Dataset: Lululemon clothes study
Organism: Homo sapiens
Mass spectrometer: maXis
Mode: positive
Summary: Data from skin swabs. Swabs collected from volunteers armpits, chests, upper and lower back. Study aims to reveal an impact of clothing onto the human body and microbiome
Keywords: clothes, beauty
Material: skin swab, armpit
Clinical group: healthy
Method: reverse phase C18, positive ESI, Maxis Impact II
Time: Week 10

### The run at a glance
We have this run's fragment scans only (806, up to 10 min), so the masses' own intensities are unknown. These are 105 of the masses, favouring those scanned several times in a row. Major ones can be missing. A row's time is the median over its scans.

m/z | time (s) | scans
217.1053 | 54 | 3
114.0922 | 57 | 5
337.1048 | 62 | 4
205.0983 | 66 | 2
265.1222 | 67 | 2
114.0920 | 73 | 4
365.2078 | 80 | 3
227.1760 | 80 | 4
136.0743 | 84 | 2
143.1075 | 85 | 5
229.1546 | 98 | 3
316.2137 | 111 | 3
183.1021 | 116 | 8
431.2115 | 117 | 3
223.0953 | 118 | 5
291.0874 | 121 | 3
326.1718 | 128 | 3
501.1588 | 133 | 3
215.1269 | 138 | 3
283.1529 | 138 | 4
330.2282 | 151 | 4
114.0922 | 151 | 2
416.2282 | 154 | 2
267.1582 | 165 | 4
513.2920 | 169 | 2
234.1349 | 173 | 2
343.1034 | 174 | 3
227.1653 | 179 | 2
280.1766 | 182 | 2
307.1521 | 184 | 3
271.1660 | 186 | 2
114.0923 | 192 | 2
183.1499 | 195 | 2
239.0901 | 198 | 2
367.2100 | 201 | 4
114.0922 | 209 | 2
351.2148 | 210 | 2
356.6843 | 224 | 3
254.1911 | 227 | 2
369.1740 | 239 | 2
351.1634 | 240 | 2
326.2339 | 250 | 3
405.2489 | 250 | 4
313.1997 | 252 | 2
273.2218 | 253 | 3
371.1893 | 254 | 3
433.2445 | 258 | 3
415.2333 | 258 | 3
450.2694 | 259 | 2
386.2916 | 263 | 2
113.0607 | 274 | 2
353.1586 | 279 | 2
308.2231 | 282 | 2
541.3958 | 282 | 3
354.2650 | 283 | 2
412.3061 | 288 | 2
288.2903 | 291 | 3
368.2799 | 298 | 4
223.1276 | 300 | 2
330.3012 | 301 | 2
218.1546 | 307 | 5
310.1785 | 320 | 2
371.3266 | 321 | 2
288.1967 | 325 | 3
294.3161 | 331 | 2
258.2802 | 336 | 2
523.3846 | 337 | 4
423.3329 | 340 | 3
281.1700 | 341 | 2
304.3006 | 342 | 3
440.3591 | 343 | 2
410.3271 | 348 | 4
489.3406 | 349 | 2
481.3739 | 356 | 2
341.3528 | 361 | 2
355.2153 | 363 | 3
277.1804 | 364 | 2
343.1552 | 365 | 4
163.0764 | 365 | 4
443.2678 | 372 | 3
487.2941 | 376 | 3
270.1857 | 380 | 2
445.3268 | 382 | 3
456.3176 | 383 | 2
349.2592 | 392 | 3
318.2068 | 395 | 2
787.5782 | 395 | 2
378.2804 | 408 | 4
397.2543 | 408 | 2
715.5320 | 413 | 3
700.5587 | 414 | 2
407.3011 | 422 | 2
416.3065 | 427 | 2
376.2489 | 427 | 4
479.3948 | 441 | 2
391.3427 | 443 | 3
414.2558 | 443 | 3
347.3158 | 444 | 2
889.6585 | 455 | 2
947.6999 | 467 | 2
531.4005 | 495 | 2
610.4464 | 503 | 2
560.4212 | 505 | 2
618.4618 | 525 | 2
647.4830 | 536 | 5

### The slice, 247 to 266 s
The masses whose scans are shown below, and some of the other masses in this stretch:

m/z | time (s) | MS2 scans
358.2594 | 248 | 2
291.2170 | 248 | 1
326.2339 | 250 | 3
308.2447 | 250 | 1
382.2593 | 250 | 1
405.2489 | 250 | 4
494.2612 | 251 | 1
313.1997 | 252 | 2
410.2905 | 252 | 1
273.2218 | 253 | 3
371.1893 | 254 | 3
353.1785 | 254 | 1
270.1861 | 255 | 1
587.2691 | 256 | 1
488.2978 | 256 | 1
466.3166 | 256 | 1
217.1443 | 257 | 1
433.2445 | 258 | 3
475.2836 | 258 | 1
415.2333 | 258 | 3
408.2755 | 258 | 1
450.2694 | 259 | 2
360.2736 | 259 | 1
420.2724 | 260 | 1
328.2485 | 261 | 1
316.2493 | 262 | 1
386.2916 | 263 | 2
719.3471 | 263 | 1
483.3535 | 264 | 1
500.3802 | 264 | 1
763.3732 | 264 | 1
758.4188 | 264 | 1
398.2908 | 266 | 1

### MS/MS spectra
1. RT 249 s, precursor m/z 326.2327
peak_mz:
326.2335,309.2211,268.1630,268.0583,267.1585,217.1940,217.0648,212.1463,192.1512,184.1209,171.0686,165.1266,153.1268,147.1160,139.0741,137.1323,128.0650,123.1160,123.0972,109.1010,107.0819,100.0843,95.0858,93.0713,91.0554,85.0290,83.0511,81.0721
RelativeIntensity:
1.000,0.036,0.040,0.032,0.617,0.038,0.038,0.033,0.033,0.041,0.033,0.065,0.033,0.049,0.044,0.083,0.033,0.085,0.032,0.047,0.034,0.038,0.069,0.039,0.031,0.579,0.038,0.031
Tentative composition C18H32NO4+. Confidence 0.66.
Peak assignments:
- 85.0290 C4H5O2+
- 91.0554 C7H7+
- 93.0713 C7H9+
- 95.0858 C7H11+
- 109.1010 C8H13+
- 123.1160 C9H15+
- 137.1323 C10H17+ (loss of C8H15NO4)
- 139.0741 C8H11O2+ (loss of C10H21NO2)
- 147.1160 C11H15+ (loss of C7H17NO4)
- 153.1268 C10H17O+ (loss of C8H15NO3)
- 165.1266 C11H17O+ (loss of C7H15NO3)
- 217.1940 C16H25+ (loss of C2H7NO4)
- 267.1585 C15H23O4+ (loss of C3H9N)
- 326.2335 C18H32NO4+ precursor

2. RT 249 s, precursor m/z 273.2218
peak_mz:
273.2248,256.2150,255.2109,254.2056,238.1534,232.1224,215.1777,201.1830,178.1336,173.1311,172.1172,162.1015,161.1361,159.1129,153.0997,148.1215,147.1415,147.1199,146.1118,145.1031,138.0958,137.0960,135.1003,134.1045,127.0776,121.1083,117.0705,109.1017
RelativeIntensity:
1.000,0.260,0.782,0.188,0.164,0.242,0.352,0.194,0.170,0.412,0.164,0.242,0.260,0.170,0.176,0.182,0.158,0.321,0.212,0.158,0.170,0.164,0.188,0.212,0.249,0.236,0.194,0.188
Composition C19H29O+; not identified further.

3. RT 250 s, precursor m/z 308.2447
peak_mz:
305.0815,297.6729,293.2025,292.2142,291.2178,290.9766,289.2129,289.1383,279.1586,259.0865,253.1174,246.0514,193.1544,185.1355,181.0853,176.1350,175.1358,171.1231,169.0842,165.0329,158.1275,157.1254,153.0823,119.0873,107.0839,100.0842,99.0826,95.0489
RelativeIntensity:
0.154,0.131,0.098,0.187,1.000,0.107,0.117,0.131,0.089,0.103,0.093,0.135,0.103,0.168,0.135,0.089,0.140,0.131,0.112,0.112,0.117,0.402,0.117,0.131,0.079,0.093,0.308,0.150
Composition C15H34NO5+; not identified further. This scan alone may not settle the call. Much of the strong signal is not assigned to this ion.

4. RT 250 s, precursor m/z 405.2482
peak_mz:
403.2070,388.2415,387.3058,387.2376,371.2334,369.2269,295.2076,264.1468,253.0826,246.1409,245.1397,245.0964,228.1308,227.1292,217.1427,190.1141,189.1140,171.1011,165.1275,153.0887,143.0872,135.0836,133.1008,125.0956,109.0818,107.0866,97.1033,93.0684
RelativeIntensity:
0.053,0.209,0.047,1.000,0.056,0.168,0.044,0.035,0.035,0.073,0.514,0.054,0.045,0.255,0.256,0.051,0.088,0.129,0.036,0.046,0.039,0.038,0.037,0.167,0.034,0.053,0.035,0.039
Tentative composition C20H37O8+.
Peak assignments:
- 107.0866 C8H11+
- 125.0956 C8H13O+
- 171.1011 C9H15O3+
- 189.1140 C9H17O4+
- 217.1427 C11H21O4+ (loss of C9H16O4)
- 227.1292 C12H19O4+ (loss of C8H18O4)
- 245.1397 C12H21O5+ (loss of C8H16O3)
- 369.2269 C20H33O6+ (loss of 2 H2O)
- 387.2376 C20H35O7+ (loss of H2O)

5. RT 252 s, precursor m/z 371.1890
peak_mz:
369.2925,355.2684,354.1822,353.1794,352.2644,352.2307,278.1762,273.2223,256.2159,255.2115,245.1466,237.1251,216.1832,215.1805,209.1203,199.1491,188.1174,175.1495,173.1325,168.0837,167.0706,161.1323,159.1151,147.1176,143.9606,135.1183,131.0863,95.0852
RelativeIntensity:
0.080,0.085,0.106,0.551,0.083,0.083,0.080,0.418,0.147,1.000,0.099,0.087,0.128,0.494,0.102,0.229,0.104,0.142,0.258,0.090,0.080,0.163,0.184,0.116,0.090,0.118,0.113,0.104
Likely epiandrosterone sulfate, CC12CCC3C(CCC4CC(OS(=O)(=O)O)CCC43C)C1CCC2=O (C19H30O5S, [M+H]+). Confidence 0.73. Likely class: Steroids and steroid derivatives.
Ranked candidates for C19H30O5S [M+H]+:
- epiandrosterone sulfate, CC12CCC3C(CCC4CC(OS(=O)(=O)O)CCC43C)C1CCC2=O 73%
- CC12CCCCC1=CCC1C2CCC2(C(O)OS(=O)(=O)O)CCCC12 5%
- CC12CCC3C(CCC4=CCCCC43C)C1C(O)(OS(=O)(=O)O)CC2 5%
- 5alpha-dihydrotestosterone sulfate, CC12CCC(=O)CC1CCC1C2CCC2(C)C(OS(=O)(=O)O)CCC12 4%
- other 13%
Peak assignments:
- 95.0852 C7H11+
- 131.0863 C10H11+
- 135.1183 C10H15+
- 147.1176 C11H15+
- 159.1151 C12H15+
- 161.1323 C12H17+
- 167.0706 C9H11O3+
- 173.1325 C13H17+ (loss of C6H14O5S)
- 175.1495 C13H19+ (loss of C6H12O5S)
- 199.1491 C15H19+
- 209.1203 C9H21O3S+ (loss of C10H10O2)
- 237.1251 C17H17O+
- 255.2115 C16H31S+ (loss of C3O5)
- 273.2223 C19H29O+ from *C1CCC2(C)C(CCC3C4CCC(=O)C4(C)CCC32)C1
- 353.1794 C19H29O4S+ (loss of H2O)

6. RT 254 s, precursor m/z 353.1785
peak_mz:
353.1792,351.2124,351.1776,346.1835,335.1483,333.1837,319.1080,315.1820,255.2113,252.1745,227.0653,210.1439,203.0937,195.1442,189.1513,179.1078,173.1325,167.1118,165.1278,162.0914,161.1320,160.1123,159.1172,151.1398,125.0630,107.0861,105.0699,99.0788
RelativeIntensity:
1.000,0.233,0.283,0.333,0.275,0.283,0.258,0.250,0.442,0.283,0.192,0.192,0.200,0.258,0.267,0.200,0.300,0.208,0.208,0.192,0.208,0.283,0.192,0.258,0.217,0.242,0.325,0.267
Tentative composition C19H29O4S+. This ion alone may not settle the call.

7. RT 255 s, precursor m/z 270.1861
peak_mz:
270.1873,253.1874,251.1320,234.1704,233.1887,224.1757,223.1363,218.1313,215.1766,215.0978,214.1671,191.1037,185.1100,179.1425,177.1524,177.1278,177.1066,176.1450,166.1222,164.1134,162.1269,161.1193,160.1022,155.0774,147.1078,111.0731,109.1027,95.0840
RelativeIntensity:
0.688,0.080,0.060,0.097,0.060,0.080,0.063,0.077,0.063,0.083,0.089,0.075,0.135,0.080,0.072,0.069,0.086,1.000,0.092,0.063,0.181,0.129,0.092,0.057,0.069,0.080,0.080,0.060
Formula candidates: C18H24NO+, score 0.68. Top candidate: [M+H]+ of C18H23NO. Under C18H24NO+: assigned ions: 179.1425 C12H19O+, 177.1278 C12H17O+, 176.1450 C12H18N+, 166.1222 C10H16NO+, 162.1269 C11H16N+, 109.1027 C8H13+, 95.0840 C7H11+.

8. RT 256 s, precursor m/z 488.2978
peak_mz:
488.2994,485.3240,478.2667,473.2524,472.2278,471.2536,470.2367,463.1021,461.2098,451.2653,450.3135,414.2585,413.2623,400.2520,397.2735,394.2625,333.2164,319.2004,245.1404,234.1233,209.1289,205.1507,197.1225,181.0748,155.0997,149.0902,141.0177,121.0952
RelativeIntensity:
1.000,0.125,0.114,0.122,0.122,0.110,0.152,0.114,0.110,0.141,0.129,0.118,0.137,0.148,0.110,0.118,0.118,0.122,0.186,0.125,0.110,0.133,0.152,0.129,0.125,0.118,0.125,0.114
Composition C26H43NNaO6+; not identified further. This ion alone may not settle the call. Confidence 0.91.
Peak assignments:
- 245.1404 C12H21O5+
- 394.2625 C22H36NO5+ (loss of C4H7NaO)
- 400.2520 C24H34NO4+
- 413.2623 C24H38NaO4+ (loss of C2H5NO2)
- 414.2585 C23H37NNaO4+ (loss of C3H6O2)
- 488.2994 C26H43NNaO6+ precursor

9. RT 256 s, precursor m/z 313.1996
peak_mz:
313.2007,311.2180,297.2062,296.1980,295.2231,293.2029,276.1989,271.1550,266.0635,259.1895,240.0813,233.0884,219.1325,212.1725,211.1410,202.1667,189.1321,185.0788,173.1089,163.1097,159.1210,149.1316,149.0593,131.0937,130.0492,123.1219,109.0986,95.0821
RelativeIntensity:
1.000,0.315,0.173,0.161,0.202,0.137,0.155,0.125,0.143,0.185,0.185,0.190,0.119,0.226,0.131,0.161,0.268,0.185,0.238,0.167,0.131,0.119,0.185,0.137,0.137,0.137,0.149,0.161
Neutral losses: C3H6 to 271.1550.

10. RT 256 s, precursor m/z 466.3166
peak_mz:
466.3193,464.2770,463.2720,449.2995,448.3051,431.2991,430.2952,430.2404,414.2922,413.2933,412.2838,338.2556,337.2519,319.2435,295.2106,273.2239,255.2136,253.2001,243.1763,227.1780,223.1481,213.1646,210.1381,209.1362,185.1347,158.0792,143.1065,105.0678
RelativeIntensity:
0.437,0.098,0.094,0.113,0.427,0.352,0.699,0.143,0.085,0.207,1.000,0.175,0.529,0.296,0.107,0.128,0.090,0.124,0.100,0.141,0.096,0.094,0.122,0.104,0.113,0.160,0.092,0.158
[M+H]+ of C26H43NO6. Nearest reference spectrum glycocholic acid, CC(CCC(=O)NCC(=O)O)C1CCC2C3C(O)CC4CC(O)CCC4(C)C3CC(O)C12C; the fit is partial, so an isomer is as likely.
Peak assignments:
- 185.1347 C14H17+
- 209.1362 C9H21O5+
- 213.1646 C16H21+
- 223.1481 C17H19+
- 227.1780 C17H23+
- 243.1763 C17H23O+
- 295.2106 C14H31O6+ (loss of C12H13N)
- 319.2435 C24H31+
- 337.2519 C24H33O+
- 412.2838 C26H38NO3+ (loss of 3 H2O)
- 430.2952 C26H40NO4+ (loss of 2 H2O)
- 448.3051 C26H42NO5+ (loss of H2O)
- 466.3193 C26H44NO6+ precursor

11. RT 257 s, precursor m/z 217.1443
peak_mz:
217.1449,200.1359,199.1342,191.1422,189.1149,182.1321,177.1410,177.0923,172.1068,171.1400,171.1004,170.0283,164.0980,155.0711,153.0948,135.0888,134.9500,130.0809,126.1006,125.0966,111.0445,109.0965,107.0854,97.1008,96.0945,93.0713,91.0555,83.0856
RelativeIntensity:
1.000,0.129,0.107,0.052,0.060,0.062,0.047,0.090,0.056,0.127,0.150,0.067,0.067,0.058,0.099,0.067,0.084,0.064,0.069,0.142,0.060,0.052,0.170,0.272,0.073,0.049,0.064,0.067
Tentative composition C11H21O4+. Confidence 0.84.
Ranked candidates for C11H20O4 [M+H]+:
- azelaic acid monoethyl ester, CCOC(=O)CCCCCCCC(=O)O 20%
- other 80%
Peak assignments:
- 83.0856 C6H11+ (loss of C5H10O4)
- 91.0555 C7H7+
- 93.0713 C7H9+
- 97.1008 C7H13+ (loss of C4H8O4)
- 107.0854 C8H11+
- 111.0445 C6H7O2+
- 125.0966 C8H13O+ (loss of C3H8O3)
- 155.0711 C8H11O3+
- 171.1004 C9H15O3+ (loss of C2H6O)
- 171.1400 C10H19O2+ (loss of CH2O2)
- 199.1342 C11H19O3+ (loss of H2O)
- 217.1449 C11H21O4+ precursor

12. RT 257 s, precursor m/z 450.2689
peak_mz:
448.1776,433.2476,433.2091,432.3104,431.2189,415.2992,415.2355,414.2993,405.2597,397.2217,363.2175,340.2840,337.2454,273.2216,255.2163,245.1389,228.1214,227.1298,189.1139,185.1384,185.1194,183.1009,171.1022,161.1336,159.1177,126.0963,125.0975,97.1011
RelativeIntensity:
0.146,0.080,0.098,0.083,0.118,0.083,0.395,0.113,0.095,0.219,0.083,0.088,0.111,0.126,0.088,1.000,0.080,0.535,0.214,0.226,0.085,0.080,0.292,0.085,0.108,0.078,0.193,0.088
Tentative composition C21H40NO9+.
Peak assignments:
- 97.1011 C7H13+
- 125.0975 C8H13O+
- 159.1177 C12H15+
- 161.1336 C12H17+
- 171.1022 C9H15O3+
- 183.1009 C10H15O3+
- 189.1139 C9H17O4+
- 227.1298 C12H19O4+
- 228.1214 C11H18NO4+
- 245.1389 C12H21O5+
- 273.2216 C19H29O+
- 397.2217 C21H33O7+ (loss of 2 H2O + NH3)
- 415.2355 C21H35O8+ (loss of H2O + NH3)
- 433.2476 C21H37O9+ (loss of NH3)

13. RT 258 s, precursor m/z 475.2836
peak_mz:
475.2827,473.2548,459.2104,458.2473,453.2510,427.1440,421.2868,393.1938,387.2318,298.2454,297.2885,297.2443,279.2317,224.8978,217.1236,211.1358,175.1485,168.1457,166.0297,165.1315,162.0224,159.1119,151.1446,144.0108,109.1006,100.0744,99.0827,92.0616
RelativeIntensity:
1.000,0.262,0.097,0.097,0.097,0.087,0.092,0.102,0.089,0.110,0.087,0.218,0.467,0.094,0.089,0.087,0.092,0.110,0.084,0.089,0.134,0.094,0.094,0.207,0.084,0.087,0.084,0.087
Tentative composition C23H43N2O6S+. This scan alone may not settle the call. Confidence 0.75.
Peak assignments:
- 100.0744 C5H10NO+
- 109.1006 C8H13+
- 144.0108 C5H6NO2S+
- 159.1119 C7H15N2O2+
- 162.0224 C5H8NO3S+
- 175.1485 C13H19+
- 279.2317 C18H31O2+ (loss of C5H12N2O4S)
- 297.2443 C18H33O3+ (loss of C5H10N2O3S)
- 297.2885 C18H37N2O+ (loss of C5H6O5S)
- 387.2318 C19H35N2O4S+ (loss of C4H8O2)
- 475.2827 C23H43N2O6S+ precursor

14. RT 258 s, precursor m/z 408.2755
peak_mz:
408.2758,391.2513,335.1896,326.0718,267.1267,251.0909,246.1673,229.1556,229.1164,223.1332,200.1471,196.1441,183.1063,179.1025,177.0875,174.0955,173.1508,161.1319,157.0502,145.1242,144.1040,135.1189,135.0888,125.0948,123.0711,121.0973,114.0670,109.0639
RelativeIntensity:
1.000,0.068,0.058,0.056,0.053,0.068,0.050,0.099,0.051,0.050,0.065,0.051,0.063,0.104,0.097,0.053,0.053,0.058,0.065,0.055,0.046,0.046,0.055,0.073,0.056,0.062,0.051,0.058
Level 3: CAR 16:4;O | C23H37NO5 | [M+H]+. The places of the oxygens and of any double bond are not determined.
Peak assignments:
- 109.0639 C7H9O+
- 125.0948 C8H13O+
- 145.1242 C8H17O2+
- 157.0502 C7H9O4+
- 161.1319 C12H17+
- 223.1332 C13H19O3+ (loss of C10H19NO2)
- 246.1673 C12H24NO4+ (loss of C11H14O)
- 251.0909 C13H15O5+ (loss of C10H23N)
- 391.2513 C23H35O5+ (loss of NH3)

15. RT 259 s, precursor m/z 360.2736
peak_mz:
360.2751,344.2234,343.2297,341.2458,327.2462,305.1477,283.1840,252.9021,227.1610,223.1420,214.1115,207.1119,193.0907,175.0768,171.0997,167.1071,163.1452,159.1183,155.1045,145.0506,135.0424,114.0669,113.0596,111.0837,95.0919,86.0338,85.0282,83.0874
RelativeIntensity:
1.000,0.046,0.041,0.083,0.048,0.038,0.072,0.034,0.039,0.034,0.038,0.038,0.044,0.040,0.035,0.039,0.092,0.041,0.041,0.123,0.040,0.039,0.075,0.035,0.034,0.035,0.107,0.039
Tentative composition C19H38NO5+. This scan alone may not settle the call.

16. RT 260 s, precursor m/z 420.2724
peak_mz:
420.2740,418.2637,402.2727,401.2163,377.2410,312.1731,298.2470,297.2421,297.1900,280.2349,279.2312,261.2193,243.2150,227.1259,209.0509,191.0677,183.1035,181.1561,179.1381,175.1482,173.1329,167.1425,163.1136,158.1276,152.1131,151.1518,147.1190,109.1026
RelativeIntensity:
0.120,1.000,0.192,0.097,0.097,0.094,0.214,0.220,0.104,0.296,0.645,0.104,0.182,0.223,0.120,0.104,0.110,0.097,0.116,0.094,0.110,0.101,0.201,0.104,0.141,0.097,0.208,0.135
Likely formula C21H39NO5S ([M+H]+, ion C21H40NO5S+). The selected precursor is its M+2 isotope peak. Confidence 0.74.

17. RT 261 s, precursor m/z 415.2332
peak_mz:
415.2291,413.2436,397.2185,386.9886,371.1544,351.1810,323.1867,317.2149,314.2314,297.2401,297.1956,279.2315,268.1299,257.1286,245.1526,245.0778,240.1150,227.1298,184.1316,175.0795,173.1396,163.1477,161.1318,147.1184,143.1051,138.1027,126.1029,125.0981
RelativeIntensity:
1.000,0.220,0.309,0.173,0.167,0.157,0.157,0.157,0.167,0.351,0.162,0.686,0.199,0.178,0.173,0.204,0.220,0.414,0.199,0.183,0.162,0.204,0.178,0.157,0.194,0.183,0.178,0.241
Tentative composition C21H35O8+. This scan alone may not settle the call.

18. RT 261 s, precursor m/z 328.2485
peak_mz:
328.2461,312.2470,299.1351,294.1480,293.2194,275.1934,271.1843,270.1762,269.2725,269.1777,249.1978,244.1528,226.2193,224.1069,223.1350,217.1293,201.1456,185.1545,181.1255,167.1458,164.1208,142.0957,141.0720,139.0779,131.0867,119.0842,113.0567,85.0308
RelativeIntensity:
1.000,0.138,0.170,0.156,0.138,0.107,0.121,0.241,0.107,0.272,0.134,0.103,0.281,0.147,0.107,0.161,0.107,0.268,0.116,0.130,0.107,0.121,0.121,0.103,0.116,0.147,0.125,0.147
Composition C18H34NO4+; not identified further. This scan alone may not settle the call. Much of the strong signal is not assigned to this ion.

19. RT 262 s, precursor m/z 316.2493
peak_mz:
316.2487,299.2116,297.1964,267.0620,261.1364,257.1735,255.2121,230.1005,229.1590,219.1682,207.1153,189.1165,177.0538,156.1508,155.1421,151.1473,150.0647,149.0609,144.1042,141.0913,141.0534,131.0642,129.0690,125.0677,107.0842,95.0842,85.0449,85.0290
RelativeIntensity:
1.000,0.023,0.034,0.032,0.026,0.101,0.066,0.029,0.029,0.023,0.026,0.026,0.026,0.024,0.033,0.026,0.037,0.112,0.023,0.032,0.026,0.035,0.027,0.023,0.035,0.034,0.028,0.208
Tentative composition C17H34NO4+. Confidence 0.89. Likely class: Fatty Acyls.
Peak assignments:
- 85.0290 C4H5O2+
- 95.0842 C7H11+
- 107.0842 C8H11+
- 129.0690 C10H9+
- 141.0534 C7H9O3+
- 141.0913 C8H13O2+ (loss of C9H21NO2)
- 149.0609 C9H9O2+
- 151.1473 C11H19+ (loss of C6H15NO4)
- 155.1421 C10H19O+ (loss of C7H15NO3)
- 257.1735 C14H25O4+ (loss of C3H9N)
- 316.2487 C17H34NO4+ precursor

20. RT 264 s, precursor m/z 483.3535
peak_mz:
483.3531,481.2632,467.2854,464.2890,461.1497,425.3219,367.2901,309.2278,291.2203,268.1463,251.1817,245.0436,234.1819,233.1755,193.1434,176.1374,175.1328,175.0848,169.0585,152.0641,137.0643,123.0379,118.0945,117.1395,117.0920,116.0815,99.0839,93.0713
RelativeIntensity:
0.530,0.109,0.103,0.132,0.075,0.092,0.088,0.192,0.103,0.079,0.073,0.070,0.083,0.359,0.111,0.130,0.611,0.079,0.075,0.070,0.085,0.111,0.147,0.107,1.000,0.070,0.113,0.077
Likely PPG (8), CC(O)COC(C)COC(C)COC(C)COC(C)COC(C)COC(C)COC(C)CO (C24H50O9, [M+H]+). Confidence 0.83. Likely class: Organooxygen compounds.
Ranked candidates for C24H50O9 [M+H]+:
- PPG (8), CC(O)COC(C)COC(C)COC(C)COC(C)COC(C)COC(C)COC(C)CO 83%
- other 17%
Peak assignments:
- 93.0713 C7H9+
- 117.0920 C6H13O2+
- 175.1328 C9H19O3+
- 193.1434 C9H21O4+
- 233.1755 C12H25O4+
- 251.1817 C19H23+
- 309.2278 C15H33O6+ (loss of C9H18O3)
- 483.3531 C24H51O9+ precursor

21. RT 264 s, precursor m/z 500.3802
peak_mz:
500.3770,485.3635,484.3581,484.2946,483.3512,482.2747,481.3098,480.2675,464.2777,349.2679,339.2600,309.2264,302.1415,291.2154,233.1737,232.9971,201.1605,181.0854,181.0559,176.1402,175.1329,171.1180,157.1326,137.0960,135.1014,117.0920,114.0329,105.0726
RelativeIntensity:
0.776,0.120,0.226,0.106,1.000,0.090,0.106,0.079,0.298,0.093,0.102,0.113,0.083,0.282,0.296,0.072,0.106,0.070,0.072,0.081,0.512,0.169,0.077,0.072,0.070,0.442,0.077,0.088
Appears at about the same time as scan 20, and the two masses fit one molecule, C24H50O9, as [M+H]+ there and [M+NH4]+ here. [M+NH4]+ of C24H50O9; best candidate, uncertain: PPG (8), CC(O)COC(C)COC(C)COC(C)COC(C)COC(C)COC(C)COC(C)CO. Confidence 0.52.
Ranked candidates for C24H50O9 [M+NH4]+:
- PPG (8), CC(O)COC(C)COC(C)COC(C)COC(C)COC(C)COC(C)COC(C)CO 52%
- other 48%
Peak assignments:
- 117.0920 C6H13O2+
- 135.1014 C6H15O3+
- 137.0960 C9H13O+
- 171.1180 C13H15+
- 175.1329 C9H19O3+
- 181.0854 C10H13O3+
- 233.1737 C12H25O4+
- 302.1415 C10H24NO9+ (loss of C14H30)
- 309.2264 C15H33O6+ (loss of C9H21NO3)
- 483.3512 C24H51O9+ (loss of NH3)
- 500.3770 C24H54NO9+ precursor

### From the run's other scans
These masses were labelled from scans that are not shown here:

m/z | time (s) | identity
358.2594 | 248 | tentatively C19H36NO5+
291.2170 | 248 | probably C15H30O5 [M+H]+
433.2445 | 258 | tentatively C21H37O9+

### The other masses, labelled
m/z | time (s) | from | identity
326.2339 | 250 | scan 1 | tentatively C18H32NO4+
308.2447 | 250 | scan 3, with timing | probably [M+NH4]+ of the molecule that gives 291.2170 (C15H30O5)
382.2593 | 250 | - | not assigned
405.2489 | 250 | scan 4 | tentatively C20H37O8+
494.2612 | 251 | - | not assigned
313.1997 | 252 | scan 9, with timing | probably [M+Na]+ of the molecule that gives 291.2170 (C15H30O5)
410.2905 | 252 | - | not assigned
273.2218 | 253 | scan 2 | probably C19H29O+
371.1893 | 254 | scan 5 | likely epiandrosterone sulfate, C19H30O5S [M+H]+
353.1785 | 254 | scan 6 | tentatively C19H29O4S+
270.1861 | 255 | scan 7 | not assigned
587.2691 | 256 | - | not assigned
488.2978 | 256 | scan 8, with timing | probably [M+Na]+ of the molecule that gives 466.3166 (tentatively glycocholic acid or an isomer)
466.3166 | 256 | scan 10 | tentatively glycocholic acid or an isomer, C26H43NO6 [M+H]+
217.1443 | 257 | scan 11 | tentatively C11H21O4+
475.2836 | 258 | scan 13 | tentatively C23H43N2O6S+
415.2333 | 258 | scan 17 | tentatively C21H35O8+
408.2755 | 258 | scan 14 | CAR 16:4;O, C23H37NO5 [M+H]+
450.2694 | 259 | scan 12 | tentatively C21H40NO9+
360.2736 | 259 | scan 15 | tentatively C19H38NO5+
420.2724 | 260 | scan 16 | perhaps an isotope peak of C21H40NO5S+
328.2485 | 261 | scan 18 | probably C18H34NO4+ (the spectrum may be mixed)
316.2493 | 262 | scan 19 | tentatively C17H34NO4+
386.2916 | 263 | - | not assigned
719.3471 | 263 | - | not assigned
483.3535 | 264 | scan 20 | likely PPG (8), C24H50O9 [M+H]+, usually a lab contaminant
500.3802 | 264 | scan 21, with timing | probably [M+NH4]+ of the molecule that gives 483.3535 (likely PPG (8)), usually a lab contaminant
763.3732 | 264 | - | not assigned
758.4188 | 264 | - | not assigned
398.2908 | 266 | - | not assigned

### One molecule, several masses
- At 248 s, 3 masses probably come from one molecule, C15H30O5: 291.2170 [M+H]+, 313.1997 [M+Na]+ and 308.2447 [M+NH4]+.
- At 256 s, 2 masses probably come from one molecule, tentatively glycocholic acid or an isomer (C26H43NO6): 466.3166 [M+H]+ and 488.2978 [M+Na]+.
- At 264 s, 2 masses probably come from one molecule, likely PPG (8) (C24H50O9), usually a lab contaminant: 483.3535 [M+H]+ and 500.3802 [M+NH4]+.